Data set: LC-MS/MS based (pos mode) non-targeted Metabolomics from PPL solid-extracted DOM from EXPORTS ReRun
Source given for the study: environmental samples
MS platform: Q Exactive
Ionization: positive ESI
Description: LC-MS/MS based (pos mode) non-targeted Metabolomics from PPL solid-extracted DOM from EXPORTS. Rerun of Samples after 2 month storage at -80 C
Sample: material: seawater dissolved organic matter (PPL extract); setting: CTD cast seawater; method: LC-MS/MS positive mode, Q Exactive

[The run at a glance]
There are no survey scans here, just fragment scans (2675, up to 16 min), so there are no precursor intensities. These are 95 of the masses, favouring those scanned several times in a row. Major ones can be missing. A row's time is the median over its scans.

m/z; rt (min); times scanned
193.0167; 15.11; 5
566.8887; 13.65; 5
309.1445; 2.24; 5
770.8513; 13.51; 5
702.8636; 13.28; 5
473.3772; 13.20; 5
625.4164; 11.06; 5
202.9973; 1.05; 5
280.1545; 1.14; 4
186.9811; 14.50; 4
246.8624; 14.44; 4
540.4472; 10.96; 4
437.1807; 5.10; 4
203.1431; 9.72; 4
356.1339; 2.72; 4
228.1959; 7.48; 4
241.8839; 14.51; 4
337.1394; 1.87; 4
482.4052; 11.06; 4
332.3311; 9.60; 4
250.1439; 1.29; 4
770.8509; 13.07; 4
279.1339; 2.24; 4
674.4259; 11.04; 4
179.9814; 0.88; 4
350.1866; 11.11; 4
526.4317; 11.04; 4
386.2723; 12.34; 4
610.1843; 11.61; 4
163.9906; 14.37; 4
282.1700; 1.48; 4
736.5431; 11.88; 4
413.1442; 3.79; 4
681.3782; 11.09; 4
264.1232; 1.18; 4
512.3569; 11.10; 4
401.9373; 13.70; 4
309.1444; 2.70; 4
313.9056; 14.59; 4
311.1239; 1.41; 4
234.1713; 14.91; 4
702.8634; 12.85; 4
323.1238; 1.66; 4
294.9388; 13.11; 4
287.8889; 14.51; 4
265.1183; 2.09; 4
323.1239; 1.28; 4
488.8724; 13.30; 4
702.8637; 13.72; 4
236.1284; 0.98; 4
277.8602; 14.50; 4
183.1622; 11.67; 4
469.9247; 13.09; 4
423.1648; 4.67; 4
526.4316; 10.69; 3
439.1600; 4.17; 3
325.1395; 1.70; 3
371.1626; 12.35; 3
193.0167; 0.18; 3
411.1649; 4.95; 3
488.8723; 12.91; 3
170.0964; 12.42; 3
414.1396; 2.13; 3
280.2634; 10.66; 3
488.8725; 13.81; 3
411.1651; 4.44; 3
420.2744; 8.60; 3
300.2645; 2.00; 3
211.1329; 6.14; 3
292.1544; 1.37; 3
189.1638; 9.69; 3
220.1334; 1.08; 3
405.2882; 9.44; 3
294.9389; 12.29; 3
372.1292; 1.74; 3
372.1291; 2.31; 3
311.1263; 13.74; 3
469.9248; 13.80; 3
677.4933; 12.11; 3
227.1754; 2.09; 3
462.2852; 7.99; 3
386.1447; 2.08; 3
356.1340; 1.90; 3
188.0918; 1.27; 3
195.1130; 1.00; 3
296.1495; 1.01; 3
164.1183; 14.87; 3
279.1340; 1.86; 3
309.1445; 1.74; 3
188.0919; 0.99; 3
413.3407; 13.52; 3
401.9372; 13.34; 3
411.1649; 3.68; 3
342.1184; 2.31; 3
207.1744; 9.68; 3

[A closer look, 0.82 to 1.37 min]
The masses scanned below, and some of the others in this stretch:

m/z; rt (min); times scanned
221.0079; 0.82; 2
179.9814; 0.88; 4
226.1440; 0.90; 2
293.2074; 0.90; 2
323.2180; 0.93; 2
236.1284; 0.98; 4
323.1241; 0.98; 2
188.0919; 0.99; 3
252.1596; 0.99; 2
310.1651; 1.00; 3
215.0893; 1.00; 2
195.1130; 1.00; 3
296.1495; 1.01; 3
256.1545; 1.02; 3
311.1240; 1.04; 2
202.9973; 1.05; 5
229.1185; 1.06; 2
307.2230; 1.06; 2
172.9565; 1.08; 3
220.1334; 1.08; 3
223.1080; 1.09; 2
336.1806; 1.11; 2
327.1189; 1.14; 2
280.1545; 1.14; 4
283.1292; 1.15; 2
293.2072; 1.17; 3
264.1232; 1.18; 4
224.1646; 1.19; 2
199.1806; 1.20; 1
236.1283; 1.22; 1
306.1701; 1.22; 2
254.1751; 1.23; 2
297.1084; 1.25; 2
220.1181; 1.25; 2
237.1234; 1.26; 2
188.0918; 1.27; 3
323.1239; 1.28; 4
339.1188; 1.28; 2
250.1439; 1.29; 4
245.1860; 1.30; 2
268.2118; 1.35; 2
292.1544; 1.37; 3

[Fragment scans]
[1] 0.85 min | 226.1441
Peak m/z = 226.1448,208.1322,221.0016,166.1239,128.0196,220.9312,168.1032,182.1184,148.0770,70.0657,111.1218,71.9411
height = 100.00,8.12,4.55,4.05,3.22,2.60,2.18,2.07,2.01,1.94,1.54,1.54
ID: Ion formula C12H20NO3+; adduct and structure open. A better scan would help confirm this.

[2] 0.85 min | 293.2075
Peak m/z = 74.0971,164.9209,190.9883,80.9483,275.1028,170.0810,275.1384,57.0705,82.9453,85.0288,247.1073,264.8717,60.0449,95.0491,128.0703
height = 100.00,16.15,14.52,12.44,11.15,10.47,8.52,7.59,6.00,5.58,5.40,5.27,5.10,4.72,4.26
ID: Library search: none. Formula: undetermined. Low-mass fragments fit 85.0288 C4H5O2+, 74.0971 C4H12N+, 60.0449 C2H6NO+.

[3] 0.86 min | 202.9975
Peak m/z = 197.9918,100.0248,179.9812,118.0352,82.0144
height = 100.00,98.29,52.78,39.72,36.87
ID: Likely magnesium adduct ion: MgC4H7N2O4S+.

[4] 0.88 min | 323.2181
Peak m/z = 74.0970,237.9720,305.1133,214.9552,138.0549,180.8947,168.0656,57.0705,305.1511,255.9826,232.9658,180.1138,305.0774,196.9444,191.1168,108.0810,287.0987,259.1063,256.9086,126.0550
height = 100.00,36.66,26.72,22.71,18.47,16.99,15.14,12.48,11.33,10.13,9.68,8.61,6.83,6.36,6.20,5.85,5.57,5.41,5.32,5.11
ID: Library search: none. Formula: undetermined. Low-mass fragments fit 108.0810 C7H10N+, 74.0970 C4H12N+, 57.0705 C4H9+.

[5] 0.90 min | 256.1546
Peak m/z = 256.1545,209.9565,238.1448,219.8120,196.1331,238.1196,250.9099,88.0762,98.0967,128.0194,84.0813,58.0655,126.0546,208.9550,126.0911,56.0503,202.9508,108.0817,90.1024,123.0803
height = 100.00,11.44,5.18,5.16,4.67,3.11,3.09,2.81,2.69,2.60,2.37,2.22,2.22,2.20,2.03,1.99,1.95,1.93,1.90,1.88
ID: Tentative composition C13H22NO4+. A better scan would help confirm this.
Peak formulas, by exact mass:
  256.1545: precursor
  238.1448: C13H20NO3+ (H2O lost)
  238.1196: C13H18O4+•
  196.1331: C11H18NO2+ (C2H4O2 lost)
  126.0911: C7H12NO+
  126.0546: C6H8NO2+
  123.0803: C8H11O+
  108.0817: C7H10N+
  98.0967: C6H12N+
  88.0762: C4H10NO+
  84.0813: C5H10N+
  58.0655: C3H8N+
  56.0503: C3H6N+

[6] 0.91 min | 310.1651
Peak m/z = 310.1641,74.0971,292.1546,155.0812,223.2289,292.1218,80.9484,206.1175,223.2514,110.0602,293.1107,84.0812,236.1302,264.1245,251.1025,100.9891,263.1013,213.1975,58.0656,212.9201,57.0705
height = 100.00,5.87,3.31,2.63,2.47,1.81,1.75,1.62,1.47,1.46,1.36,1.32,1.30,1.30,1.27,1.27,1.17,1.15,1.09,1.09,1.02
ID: Tentative composition C16H24NO5+. A better scan would help confirm this.

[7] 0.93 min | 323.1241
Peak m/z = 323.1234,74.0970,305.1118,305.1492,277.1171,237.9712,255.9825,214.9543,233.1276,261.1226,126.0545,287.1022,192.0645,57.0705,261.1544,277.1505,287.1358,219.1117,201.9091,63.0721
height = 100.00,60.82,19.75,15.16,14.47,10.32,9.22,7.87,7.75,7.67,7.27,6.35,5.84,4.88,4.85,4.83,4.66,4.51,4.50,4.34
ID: Tentative composition C15H19N2O6+. A better scan would help confirm this.

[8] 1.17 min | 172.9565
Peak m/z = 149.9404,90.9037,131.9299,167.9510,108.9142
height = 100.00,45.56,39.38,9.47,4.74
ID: Reads as inorganic or metal-containing ion.

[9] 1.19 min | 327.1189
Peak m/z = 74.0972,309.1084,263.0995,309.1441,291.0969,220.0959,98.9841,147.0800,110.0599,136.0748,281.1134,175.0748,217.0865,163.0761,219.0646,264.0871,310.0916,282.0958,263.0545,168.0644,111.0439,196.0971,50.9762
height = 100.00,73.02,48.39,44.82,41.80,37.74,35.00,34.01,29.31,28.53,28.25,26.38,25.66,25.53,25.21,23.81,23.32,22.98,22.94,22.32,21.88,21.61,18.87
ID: Tentative composition C14H19N2O7+.
Candidates for C14H18N2O7 [M+H]+, with the chance of each:
  Humilixanthin, O=C(O)C1=CC(=CC=NC(CCCO)C(=O)O)CC(C(=O)O)N1 (0.17)
  not listed (0.83)
Peak formulas, by exact mass:
  309.1084: C14H17N2O6+ (H2O lost)
  281.1134: C13H17N2O5+ (CH2O2 lost)
  264.0871: C13H14NO5+ (CH5NO2 lost)
  217.0865: C13H13O3+
  196.0971: C10H14NO3+
  175.0748: C11H11O2+
  163.0761: C10H11O2+
  147.0800: C10H11O+
  111.0439: C6H7O2+
  110.0599: C6H8NO+
  74.0972: C4H12N+

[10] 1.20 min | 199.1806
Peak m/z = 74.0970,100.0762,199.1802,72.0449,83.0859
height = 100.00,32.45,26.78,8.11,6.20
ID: Likely formula C11H22N2O ([M+H]+, ion C11H23N2O+). Likely class: Organic carbonic acids and derivatives.
Candidates for C11H22N2O [M+H]+, with the chance of each:
  3-cyclohexyl-1,1-diethylurea, CCN(CC)C(=O)NC1CCCCC1 (0.20)
  not listed (0.80)
Peak formulas, by exact mass:
  199.1802: precursor
  100.0762: C5H10NO+ (C6H13N lost)
  83.0859: C6H11+
  74.0970: C4H12N+
  72.0449: C3H6NO+

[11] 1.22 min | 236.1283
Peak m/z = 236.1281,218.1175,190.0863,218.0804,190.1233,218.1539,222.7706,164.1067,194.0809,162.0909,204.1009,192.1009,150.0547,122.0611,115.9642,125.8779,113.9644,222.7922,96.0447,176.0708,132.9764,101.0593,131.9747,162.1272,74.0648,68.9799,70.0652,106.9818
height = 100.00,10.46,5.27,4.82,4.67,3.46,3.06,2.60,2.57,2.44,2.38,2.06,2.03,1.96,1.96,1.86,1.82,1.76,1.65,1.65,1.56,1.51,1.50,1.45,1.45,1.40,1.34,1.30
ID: Ion formula C13H18NO3+; adduct and structure open.
Peak formulas, by exact mass:
  236.1281: precursor
  218.1175: C13H16NO2+ (H2O lost)
  194.0809: C10H12NO3+ (C3H6 lost)
  190.1233: C12H16NO+ (CH2O2 lost)
  190.0863: C11H12NO2+ (C2H6O lost)
  176.0708: C10H10NO2+ (C3H8O lost)
  164.1067: C10H14NO+ (C3H4O2 lost)
  162.1272: C11H16N+ (C2H2O3 lost)
  162.0909: C10H12NO+ (C3H6O2 lost)
  150.0547: C8H8NO2+ (C5H10O lost)
  122.0611: C7H8NO+
  101.0593: C5H9O2+
  96.0447: C5H6NO+
  70.0652: C4H8N+

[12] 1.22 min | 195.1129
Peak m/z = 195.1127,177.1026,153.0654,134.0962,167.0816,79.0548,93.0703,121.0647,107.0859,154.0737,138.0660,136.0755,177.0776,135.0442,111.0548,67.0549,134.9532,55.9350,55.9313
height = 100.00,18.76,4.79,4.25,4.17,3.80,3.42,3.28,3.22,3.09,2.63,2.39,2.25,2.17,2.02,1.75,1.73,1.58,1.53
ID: Ion formula C10H15N2O2+; adduct and structure open.
Candidates for C10H14N2O2 [M+H]+, with the chance of each:
  Laccarin, CC(O)=C1C(O)=NC2C1=NCCC2C (0.09)
  C=CCC1(CC=C)C(=O)NCNC1=O (in silico) (0.08)
  4-[(E)-but-2-enyl]-4-prop-2-enylpyrazolidine-3,5-dione, C=CCC1(CC=CC)C(=O)NNC1=O (0.07)
  1-methyl-4,4-bis(prop-2-enyl)pyrazolidine-3,5-dione, C=CCC1(CC=C)C(=O)NN(C)C1=O (0.04)
  not listed (0.72)
Peak formulas, by exact mass:
  195.1127: precursor
  177.1026: C10H13N2O+ (H2O lost)
  167.0816: C8H11N2O2+ (C2H4 lost)
  154.0737: C7H10N2O2+•
  153.0654: C7H9N2O2+ (C3H6 lost)
  136.0755: C8H10NO+ (C2H5NO lost)
  135.0442: C8H7O2+ (C2H8N2 lost)
  134.0962: C9H12N+ (CH3NO2 lost)
  121.0647: C8H9O+ (C2H6N2O lost)
  111.0548: C5H7N2O+ (C5H8O lost)
  107.0859: C8H11+ (C2H4N2O2 lost)
  93.0703: C7H9+
  79.0548: C6H7+
  67.0549: C5H7+

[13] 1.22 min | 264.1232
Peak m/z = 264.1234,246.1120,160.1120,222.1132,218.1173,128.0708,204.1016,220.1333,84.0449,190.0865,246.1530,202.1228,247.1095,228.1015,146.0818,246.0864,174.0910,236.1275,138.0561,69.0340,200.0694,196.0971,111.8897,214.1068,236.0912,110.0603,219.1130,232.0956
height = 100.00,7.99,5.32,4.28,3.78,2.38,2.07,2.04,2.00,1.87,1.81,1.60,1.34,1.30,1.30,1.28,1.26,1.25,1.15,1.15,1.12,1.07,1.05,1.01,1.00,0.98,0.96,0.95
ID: Likely formula C14H17NO4 ([M+H]+, ion C14H18NO4+).
Peak formulas, by exact mass:
  264.1234: precursor
  228.1015: C14H14NO2+ (2 H2O lost)
  222.1132: C12H16NO3+ (C2H2O lost)
  220.1333: C13H18NO2+ (CO2 lost)
  218.1173: C13H16NO2+ (CH2O2 lost)
  204.1016: C12H14NO2+ (C2H4O2 lost)
  202.1228: C13H16NO+ (CH2O3 lost)
  196.0971: C10H14NO3+ (C4H4O lost)
  190.0865: C11H12NO2+ (C3H6O2 lost)
  174.0910: C11H12NO+ (C3H6O3 lost)
  160.1120: C11H14N+
  146.0818: C6H12NO3+
  138.0561: C7H8NO2+
  128.0708: C6H10NO2+
  110.0603: C6H8NO+
  84.0449: C4H6NO+
  69.0340: C4H5O+

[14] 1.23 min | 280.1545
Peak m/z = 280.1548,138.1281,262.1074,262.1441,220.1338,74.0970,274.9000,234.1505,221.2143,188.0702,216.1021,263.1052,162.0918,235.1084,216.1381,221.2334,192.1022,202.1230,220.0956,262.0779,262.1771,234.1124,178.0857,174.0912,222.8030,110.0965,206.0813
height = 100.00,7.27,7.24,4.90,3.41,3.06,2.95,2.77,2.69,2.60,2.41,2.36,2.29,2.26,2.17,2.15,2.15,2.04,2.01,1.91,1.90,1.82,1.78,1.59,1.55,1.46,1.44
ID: Ion formula C15H22NO4+; adduct and structure open.
Peak formulas, by exact mass:
  280.1548: precursor
  262.1441: C15H20NO3+ (H2O lost)
  234.1124: C13H16NO3+ (C2H6O lost)
  220.1338: C13H18NO2+ (C2H4O2 lost)
  216.1381: C14H18NO+ (CH2O2 + H2O lost)
  216.1021: C13H14NO2+
  206.0813: C11H12NO3+ (C4H10O lost)
  202.1230: C13H16NO+ (C2H6O3 lost)
  192.1022: C11H14NO2+ (C4H8O2 lost)
  178.0857: C10H12NO2+
  174.0912: C11H12NO+
  162.0918: C10H12NO+
  138.1281: C9H16N+
  110.0965: C7H12N+
  74.0970: C4H12N+

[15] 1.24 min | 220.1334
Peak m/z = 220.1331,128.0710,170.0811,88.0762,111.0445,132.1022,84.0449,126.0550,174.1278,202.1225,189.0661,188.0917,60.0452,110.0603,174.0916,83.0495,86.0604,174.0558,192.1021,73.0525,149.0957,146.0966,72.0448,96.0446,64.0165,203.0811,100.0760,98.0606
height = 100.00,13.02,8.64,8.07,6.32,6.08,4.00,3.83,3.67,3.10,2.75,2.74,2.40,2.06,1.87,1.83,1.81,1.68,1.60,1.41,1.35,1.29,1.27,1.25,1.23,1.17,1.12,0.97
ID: Likely formula C13H17NO2 ([M+H]+, ion C13H18NO2+).
Peak formulas, by exact mass:
  220.1331: precursor
  202.1225: C13H16NO+ (H2O lost)
  192.1021: C11H14NO2+ (C2H4 lost)
  174.1278: C12H16N+ (CH2O2 lost)
  174.0916: C11H12NO+ (C2H6O lost)
  149.0957: C10H13O+ (C3H5NO lost)
  146.0966: C10H12N+ (C3H6O2 lost)
  132.1022: C6H14NO2+ (C7H4 lost)
  128.0710: C6H10NO2+ (C7H8 lost)
  126.0550: C6H8NO2+ (C7H10 lost)
  111.0445: C6H7O2+
  110.0603: C6H8NO+
  100.0760: C5H10NO+
  98.0606: C5H8NO+
  96.0446: C5H6NO+
  88.0762: C4H10NO+
  86.0604: C4H8NO+
  84.0449: C4H6NO+
  83.0495: C5H7O+
  72.0448: C3H6NO+
  60.0452: C2H6NO+

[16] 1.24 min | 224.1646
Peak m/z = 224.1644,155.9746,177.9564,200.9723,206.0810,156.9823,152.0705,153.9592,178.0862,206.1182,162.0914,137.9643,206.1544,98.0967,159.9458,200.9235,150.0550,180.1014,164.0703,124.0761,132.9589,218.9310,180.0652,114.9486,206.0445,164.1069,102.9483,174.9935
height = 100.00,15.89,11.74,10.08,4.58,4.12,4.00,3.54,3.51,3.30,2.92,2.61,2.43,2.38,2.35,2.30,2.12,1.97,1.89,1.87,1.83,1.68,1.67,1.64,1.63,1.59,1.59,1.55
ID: Tentative composition C13H22NO2+. A better scan would help confirm this.

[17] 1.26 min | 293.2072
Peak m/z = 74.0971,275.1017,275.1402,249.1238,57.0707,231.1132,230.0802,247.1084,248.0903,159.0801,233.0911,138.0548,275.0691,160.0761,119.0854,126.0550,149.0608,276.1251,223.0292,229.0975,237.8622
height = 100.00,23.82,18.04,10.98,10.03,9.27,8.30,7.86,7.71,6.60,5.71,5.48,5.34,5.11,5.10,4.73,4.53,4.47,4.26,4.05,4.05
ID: Tentative composition C13H29N2O5+. Another ion of the same compound would help confirm this.
Peak formulas, by exact mass:
  160.0761: C10H10NO+
  159.0801: C11H11O+
  149.0608: C9H9O2+
  138.0548: C7H8NO2+
  126.0550: C6H8NO2+
  119.0854: C9H11+
  74.0971: C4H12N+
  57.0707: C4H9+

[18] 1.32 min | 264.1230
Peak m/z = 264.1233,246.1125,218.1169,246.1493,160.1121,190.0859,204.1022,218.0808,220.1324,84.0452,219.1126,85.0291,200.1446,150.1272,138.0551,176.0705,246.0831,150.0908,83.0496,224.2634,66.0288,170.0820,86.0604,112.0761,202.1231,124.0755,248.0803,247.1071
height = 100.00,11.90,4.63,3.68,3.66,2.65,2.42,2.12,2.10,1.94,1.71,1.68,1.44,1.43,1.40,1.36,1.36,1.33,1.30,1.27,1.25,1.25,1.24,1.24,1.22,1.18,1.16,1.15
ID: Likely formula C14H17NO4 ([M+H]+, ion C14H18NO4+).
Peak formulas, by exact mass:
  264.1233: precursor
  246.1125: C14H16NO3+ (H2O lost)
  218.0808: C12H12NO3+ (C2H6O lost)
  204.1022: C12H14NO2+ (C2H4O2 lost)
  202.1231: C13H16NO+ (CH2O3 lost)
  190.0859: C11H12NO2+ (C3H6O2 lost)
  176.0705: C10H10NO2+ (C4H8O2 lost)
  170.0820: C8H12NO3+ (C6H6O lost)
  160.1121: C11H14N+
  150.1272: C10H16N+
  150.0908: C9H12NO+
  138.0551: C7H8NO2+
  124.0755: C7H10NO+
  112.0761: C6H10NO+
  86.0604: C4H8NO+
  85.0291: C4H5O2+
  84.0452: C4H6NO+
  83.0496: C5H7O+

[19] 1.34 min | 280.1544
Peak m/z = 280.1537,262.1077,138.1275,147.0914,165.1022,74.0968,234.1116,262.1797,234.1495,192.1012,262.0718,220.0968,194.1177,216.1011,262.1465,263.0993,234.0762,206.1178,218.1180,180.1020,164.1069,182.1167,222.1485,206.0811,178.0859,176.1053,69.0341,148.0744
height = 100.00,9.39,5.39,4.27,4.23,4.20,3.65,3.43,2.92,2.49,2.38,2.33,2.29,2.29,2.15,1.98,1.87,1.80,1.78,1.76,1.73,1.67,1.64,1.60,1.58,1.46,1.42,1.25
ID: Tentative composition C15H22NO4+.

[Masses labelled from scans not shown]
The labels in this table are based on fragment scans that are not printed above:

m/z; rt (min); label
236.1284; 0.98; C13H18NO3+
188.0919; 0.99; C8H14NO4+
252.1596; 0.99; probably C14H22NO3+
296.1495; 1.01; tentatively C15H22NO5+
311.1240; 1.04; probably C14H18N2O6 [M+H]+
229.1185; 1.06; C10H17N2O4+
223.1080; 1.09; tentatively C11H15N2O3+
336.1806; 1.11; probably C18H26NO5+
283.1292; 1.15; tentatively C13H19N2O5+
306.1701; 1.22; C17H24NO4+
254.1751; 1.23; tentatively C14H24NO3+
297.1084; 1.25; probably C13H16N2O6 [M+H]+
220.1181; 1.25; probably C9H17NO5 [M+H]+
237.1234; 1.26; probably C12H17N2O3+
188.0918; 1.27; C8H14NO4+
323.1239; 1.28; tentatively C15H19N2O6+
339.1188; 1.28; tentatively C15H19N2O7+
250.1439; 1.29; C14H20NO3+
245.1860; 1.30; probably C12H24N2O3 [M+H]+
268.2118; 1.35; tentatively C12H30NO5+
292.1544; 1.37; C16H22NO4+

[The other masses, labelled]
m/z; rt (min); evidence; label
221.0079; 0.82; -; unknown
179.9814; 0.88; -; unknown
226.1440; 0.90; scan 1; probably C12H20NO3+
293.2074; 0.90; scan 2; unknown
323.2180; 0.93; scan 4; unknown
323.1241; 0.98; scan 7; tentatively C15H19N2O6+
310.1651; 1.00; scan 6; tentatively C16H24NO5+
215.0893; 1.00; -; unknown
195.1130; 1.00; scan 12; C10H15N2O2+
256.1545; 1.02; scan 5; tentatively C13H22NO4+
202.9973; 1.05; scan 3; probably a magnesium adduct ion
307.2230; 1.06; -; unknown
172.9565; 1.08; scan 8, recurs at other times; probably an inorganic or metal-containing ion (perhaps background, or a peak's tail)
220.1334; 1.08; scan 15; probably C13H17NO2 [M+H]+
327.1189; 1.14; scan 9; tentatively C14H19N2O7+
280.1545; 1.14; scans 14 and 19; C15H22NO4+
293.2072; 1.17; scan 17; tentatively C13H29N2O5+
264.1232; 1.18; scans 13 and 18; probably C14H17NO4 [M+H]+
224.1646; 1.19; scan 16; tentatively C13H22NO2+
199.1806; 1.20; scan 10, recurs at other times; probably C11H22N2O [M+H]+ (perhaps background, or a peak's tail)
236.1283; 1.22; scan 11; C13H18NO3+